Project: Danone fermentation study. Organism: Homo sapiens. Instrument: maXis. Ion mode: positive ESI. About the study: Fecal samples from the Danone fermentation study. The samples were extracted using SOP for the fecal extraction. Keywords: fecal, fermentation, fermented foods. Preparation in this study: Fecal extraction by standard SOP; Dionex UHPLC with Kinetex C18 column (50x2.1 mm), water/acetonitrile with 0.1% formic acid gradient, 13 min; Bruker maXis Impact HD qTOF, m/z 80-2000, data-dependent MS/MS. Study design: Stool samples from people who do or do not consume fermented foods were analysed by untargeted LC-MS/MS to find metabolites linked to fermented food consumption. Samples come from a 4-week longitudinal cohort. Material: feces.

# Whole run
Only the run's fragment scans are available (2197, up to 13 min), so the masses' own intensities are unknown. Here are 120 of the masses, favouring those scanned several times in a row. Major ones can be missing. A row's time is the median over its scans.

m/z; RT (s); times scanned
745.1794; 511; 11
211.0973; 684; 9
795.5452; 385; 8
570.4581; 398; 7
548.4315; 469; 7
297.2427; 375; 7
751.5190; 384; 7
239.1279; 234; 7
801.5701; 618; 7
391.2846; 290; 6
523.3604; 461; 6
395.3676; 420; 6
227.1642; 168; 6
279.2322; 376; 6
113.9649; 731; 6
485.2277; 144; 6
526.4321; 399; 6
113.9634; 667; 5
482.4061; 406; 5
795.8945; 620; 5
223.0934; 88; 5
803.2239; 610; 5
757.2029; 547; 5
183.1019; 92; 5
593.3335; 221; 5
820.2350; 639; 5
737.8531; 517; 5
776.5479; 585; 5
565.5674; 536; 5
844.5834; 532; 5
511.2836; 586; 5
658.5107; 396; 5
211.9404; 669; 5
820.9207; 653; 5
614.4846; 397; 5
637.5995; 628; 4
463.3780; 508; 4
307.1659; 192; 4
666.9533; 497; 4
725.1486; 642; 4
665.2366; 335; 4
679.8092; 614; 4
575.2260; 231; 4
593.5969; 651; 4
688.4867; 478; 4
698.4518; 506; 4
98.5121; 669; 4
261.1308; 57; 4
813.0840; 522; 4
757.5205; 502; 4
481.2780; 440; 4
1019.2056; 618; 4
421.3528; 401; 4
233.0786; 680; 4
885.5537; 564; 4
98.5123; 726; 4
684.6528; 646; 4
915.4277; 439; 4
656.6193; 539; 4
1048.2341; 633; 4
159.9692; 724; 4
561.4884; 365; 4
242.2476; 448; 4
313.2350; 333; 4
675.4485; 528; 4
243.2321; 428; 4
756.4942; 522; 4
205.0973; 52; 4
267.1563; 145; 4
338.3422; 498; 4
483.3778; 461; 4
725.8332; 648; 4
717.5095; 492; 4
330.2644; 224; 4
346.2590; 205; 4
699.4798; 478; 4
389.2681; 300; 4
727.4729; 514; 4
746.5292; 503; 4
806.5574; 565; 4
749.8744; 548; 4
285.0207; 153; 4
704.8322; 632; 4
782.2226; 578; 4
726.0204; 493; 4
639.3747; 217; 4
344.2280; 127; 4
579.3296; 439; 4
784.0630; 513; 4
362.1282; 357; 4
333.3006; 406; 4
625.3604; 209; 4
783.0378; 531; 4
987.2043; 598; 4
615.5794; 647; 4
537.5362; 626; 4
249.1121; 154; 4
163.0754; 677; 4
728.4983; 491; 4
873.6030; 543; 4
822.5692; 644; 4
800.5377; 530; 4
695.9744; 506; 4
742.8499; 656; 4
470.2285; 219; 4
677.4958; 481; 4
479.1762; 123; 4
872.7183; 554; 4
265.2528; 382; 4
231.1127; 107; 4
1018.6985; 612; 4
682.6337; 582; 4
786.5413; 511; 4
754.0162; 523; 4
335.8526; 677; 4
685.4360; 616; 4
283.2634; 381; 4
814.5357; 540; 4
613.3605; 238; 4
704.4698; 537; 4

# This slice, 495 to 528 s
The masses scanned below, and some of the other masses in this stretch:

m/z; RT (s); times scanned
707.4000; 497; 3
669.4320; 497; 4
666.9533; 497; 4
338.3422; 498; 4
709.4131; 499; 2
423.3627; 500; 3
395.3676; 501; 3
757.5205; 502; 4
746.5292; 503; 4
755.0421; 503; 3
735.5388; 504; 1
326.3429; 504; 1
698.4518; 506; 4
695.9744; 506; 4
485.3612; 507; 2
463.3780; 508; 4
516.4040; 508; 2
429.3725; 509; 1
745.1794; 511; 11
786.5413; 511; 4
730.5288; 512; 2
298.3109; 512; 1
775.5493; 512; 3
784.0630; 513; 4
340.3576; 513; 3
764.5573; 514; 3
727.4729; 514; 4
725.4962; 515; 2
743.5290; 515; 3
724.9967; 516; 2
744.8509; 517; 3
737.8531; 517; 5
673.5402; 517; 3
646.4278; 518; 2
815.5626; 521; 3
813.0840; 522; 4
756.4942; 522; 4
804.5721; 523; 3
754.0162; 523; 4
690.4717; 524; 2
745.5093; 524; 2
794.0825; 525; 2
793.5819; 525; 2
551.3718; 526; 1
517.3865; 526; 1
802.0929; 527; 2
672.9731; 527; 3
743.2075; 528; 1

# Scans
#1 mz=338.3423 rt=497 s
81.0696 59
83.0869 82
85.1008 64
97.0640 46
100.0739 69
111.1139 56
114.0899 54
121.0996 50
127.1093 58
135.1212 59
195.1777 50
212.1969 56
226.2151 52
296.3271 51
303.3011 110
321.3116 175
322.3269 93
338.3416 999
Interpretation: Composition C22H44NO+; not identified further.

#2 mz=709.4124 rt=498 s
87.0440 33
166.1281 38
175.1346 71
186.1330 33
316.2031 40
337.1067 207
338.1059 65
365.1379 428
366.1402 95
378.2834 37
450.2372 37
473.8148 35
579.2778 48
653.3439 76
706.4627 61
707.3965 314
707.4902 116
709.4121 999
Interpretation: Ion C39H50FN10O2+; neutral C39H49FN10O2, RDBE 20; structure open.
Peaks:
  m/z 87.0440 C4H7O2+
  m/z 175.1346 C7H16FN4+
  m/z 316.2031 C18H26N3O2+
  m/z 338.1059 C17H13FN5O2+
  m/z 579.2778 C33H34FN7O2+•
  m/z 653.3439 C35H42FN10O2+ (C4H8 lost)
  m/z 709.4121 C39H50FN10O2+ (precursor)

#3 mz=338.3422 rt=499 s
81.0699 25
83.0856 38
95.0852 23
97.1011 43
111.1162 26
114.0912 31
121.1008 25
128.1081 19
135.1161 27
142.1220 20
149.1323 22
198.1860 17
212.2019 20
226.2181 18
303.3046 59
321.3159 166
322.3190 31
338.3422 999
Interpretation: Tentatively the lipid FA 22:1 amide (C22H43NO, [M+H]+).
Peaks:
  m/z 81.0699 C6H9+
  m/z 83.0856 C6H11+
  m/z 95.0852 C7H11+
  m/z 97.1011 C7H13+
  m/z 111.1162 C8H15+
  m/z 114.0912 C6H12NO+
  m/z 121.1008 C9H13+
  m/z 135.1161 C10H15+
  m/z 142.1220 C8H16NO+ (C14H28 lost)
  m/z 149.1323 C11H17+
  m/z 198.1860 C12H24NO+ (C10H20 lost)
  m/z 303.3046 C22H39+ (H2O + NH3 lost)
  m/z 321.3159 C22H41O+ (NH3 lost)
  m/z 338.3422 C22H44NO+ (precursor)

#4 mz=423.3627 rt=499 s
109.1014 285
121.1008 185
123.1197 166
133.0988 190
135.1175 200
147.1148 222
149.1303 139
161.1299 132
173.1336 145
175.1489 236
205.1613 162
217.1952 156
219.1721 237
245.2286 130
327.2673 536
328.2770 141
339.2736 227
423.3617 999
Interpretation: Composition C30H47O+; not identified further. This scan alone may not settle the call.

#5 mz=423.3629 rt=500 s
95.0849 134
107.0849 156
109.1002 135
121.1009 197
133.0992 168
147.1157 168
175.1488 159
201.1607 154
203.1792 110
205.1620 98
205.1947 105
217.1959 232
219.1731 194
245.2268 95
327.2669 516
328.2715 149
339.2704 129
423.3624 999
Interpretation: C30H47O+; most likely C30H46O as [M+H]+. No structure assigned.
Peaks:
  m/z 95.0849 C7H11+
  m/z 107.0849 C8H11+
  m/z 109.1002 C8H13+
  m/z 121.1009 C9H13+
  m/z 147.1157 C11H15+
  m/z 175.1488 C13H19+
  m/z 203.1792 C15H23+
  m/z 205.1947 C15H25+
  m/z 217.1959 C16H25+
  m/z 219.1731 C15H23O+
  m/z 245.2268 C18H29+ (C12H18O lost)
  m/z 327.2669 C23H35O+ (C7H12 lost)
  m/z 423.3624 C30H47O+ (precursor)

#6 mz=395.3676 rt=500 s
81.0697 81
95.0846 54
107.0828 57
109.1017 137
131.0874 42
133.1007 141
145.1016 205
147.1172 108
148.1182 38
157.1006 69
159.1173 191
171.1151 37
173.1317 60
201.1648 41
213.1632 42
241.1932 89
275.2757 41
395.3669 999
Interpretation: Tentative composition C29H47+.
Chance of each structure:
  Ikshusterol, CCC(CCC(C)C1CCC2C3C(O)C=C4CC(O)CCC4(C)C3CCC12C)C(C)C as [M+H-2H2O]+: 0.19
  Stigmast-4-ene-3,6-diol, CCC(CCC(C)C1CCC2C3CC(O)C4=CC(O)CCC4(C)C3CCC12C)C(C)C as [M+H-2H2O]+: 0.04
  CCC(CCC(C)C1CCC2C3C=CC4=CC=CCC4(C)C3CCC12C)C(C)C as [M+H]+: 0.04
  not listed: 0.73
Peaks:
  m/z 81.0697 C6H9+
  m/z 95.0846 C7H11+
  m/z 109.1017 C8H13+
  m/z 133.1007 C10H13+
  m/z 145.1016 C11H13+
  m/z 147.1172 C11H15+
  m/z 157.1006 C12H13+
  m/z 159.1173 C12H15+
  m/z 173.1317 C13H17+
  m/z 213.1632 C16H21+ (C13H26 lost)
  m/z 395.3669 C29H47+ (precursor)

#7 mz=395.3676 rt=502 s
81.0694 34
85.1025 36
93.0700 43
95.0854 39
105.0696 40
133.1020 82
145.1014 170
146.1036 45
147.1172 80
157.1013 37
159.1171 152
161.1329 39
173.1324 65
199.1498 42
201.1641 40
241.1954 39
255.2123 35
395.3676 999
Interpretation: Tentative composition C29H47+.
Chance of each structure:
  Ikshusterol, CCC(CCC(C)C1CCC2C3C(O)C=C4CC(O)CCC4(C)C3CCC12C)C(C)C as [M+H-2H2O]+: 0.19
  Stigmast-4-ene-3,6-diol, CCC(CCC(C)C1CCC2C3CC(O)C4=CC(O)CCC4(C)C3CCC12C)C(C)C as [M+H-2H2O]+: 0.04
  CCC(CCC(C)C1CCC2C3C=CC4=CC=CCC4(C)C3CCC12C)C(C)C as [M+H]+: 0.04
  not listed: 0.73
Peaks:
  m/z 81.0694 C6H9+
  m/z 93.0700 C7H9+
  m/z 95.0854 C7H11+
  m/z 105.0696 C8H9+
  m/z 133.1020 C10H13+
  m/z 145.1014 C11H13+
  m/z 147.1172 C11H15+
  m/z 157.1013 C12H13+
  m/z 159.1171 C12H15+
  m/z 161.1329 C12H17+
  m/z 173.1324 C13H17+
  m/z 201.1641 C15H21+ (C14H26 lost)
  m/z 241.1954 C18H25+ (C11H22 lost)
  m/z 395.3676 C29H47+ (precursor)

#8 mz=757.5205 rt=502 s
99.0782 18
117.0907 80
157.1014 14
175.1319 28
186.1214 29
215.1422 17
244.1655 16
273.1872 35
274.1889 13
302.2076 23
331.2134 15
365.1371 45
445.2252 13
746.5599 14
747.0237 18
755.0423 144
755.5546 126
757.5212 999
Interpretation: Low-mass fragments fit 157.1014 C12H13+. Formula: undetermined. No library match.

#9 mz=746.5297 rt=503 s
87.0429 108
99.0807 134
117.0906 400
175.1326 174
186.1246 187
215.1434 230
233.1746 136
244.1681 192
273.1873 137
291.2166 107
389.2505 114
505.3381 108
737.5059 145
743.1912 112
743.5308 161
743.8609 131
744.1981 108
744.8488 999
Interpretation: Low-mass fragments fit 99.0807 C6H11O+. Formula: undetermined. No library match.

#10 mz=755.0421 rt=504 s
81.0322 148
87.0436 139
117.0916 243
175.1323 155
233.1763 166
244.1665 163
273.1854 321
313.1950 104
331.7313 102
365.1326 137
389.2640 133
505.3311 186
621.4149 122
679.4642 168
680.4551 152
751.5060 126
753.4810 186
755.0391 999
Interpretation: Low-mass fragments fit 117.0916 C6H13O2+, 87.0436 C4H7O2+. Formula: undetermined. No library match.

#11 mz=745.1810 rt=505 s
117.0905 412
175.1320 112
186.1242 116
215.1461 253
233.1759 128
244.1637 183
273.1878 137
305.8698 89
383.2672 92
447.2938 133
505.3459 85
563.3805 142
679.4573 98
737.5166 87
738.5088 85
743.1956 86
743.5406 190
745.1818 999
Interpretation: Formula: undetermined. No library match.

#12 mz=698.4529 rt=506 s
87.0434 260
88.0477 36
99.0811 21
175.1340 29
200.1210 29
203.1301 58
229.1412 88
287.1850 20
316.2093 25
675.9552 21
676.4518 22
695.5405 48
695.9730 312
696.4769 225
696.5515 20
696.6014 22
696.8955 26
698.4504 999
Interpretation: Low-mass fragments fit 99.0811 C6H11O+, 87.0434 C4H7O2+. Formula: undetermined. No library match.

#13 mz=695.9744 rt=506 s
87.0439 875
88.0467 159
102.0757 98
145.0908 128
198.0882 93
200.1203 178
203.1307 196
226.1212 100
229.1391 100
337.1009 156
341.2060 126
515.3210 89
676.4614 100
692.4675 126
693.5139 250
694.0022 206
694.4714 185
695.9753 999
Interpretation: Low-mass fragments fit 87.0439 C4H7O2+. Formula: undetermined. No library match.

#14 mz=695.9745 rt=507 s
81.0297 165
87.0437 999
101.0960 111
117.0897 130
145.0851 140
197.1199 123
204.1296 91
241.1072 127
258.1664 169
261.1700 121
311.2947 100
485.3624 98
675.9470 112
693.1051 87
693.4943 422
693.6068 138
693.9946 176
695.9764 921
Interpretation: Low-mass fragments fit 87.0437 C4H7O2+. Formula: undetermined. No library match.

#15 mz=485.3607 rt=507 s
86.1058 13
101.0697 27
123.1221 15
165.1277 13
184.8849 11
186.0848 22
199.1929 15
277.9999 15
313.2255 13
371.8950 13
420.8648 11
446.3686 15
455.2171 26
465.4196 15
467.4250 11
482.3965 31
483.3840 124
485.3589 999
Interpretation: Tentative composition C29H50NaO4+. This ion alone may not settle the call.

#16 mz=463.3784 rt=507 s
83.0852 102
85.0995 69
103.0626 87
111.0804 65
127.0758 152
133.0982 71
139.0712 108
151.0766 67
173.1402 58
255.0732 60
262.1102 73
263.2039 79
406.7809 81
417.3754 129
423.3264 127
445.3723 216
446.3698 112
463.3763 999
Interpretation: Tentative composition C29H51O4+.

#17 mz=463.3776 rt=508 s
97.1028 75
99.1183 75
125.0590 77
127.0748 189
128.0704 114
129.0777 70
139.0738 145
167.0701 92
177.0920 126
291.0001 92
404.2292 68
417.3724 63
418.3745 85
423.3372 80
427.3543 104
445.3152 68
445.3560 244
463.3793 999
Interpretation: Tentative composition C29H51O4+. This scan alone may not settle the call.

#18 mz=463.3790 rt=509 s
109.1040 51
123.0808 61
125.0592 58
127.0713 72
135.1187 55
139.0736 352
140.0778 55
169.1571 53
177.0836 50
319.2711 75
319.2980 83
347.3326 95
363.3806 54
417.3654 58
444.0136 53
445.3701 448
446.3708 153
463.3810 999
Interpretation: Low-mass fragments fit 123.0808 C8H11O+. Formula: undetermined. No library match.

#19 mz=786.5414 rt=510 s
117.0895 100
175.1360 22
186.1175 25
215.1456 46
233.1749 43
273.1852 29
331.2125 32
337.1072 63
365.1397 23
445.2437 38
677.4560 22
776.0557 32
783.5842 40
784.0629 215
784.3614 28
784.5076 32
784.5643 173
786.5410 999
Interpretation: Tentative composition C46H77NO7P+. This scan alone may not settle the call.

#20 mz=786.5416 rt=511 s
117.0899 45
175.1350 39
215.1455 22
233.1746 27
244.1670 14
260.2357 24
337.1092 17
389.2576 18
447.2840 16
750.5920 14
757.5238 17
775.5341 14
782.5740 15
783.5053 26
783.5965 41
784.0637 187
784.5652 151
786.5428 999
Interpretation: Tentative composition C46H77NO7P+. This scan alone may not settle the call.

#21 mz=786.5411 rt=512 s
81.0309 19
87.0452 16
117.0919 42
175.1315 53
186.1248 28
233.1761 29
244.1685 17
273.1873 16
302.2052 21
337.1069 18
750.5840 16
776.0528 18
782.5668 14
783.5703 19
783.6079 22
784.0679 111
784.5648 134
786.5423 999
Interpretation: Tentative composition C46H77NO7P+. This scan alone may not settle the call.

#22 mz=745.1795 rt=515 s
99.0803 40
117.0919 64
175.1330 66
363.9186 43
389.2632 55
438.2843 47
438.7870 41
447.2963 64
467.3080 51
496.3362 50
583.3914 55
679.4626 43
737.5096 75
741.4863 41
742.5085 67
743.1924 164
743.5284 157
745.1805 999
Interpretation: Formula: undetermined. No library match.

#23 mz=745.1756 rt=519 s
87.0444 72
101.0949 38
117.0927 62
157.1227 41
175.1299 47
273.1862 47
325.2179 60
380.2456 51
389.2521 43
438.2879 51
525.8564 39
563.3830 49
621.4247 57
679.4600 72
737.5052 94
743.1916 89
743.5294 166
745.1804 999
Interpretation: Low-mass fragments fit 157.1227 C9H17O2+, 87.0444 C4H7O2+. Formula: undetermined. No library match.

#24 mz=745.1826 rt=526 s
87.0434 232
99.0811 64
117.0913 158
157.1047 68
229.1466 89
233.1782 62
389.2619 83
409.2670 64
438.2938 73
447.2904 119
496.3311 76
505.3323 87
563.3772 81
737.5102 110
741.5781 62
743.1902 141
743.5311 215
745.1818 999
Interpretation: Low-mass fragments fit 117.0913 C6H13O2+, 99.0811 C6H11O+, 87.0434 C4H7O2+. Formula: undetermined. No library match.

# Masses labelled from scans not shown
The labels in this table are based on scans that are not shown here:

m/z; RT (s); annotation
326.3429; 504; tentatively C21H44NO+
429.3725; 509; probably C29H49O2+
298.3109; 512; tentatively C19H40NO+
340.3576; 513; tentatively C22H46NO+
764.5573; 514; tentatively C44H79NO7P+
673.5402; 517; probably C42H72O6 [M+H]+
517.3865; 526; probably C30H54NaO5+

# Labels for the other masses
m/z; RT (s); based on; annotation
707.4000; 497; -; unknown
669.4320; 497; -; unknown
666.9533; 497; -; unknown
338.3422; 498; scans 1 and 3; tentatively FA 22:1 amide, C22H43NO [M+H]+, usually a lab contaminant
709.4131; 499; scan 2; C39H50FN10O2+
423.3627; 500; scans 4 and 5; probably C30H46O [M+H]+
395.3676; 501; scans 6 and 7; tentatively C29H47+
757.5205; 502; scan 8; unknown
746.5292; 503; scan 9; unknown
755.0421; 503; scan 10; unknown
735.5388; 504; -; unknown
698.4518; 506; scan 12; unknown
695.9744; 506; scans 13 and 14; unknown
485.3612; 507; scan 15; tentatively C29H50NaO4+
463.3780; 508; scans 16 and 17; tentatively C29H51O4+
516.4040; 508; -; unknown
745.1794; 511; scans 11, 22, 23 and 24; unknown
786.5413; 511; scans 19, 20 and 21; tentatively C46H77NO7P+
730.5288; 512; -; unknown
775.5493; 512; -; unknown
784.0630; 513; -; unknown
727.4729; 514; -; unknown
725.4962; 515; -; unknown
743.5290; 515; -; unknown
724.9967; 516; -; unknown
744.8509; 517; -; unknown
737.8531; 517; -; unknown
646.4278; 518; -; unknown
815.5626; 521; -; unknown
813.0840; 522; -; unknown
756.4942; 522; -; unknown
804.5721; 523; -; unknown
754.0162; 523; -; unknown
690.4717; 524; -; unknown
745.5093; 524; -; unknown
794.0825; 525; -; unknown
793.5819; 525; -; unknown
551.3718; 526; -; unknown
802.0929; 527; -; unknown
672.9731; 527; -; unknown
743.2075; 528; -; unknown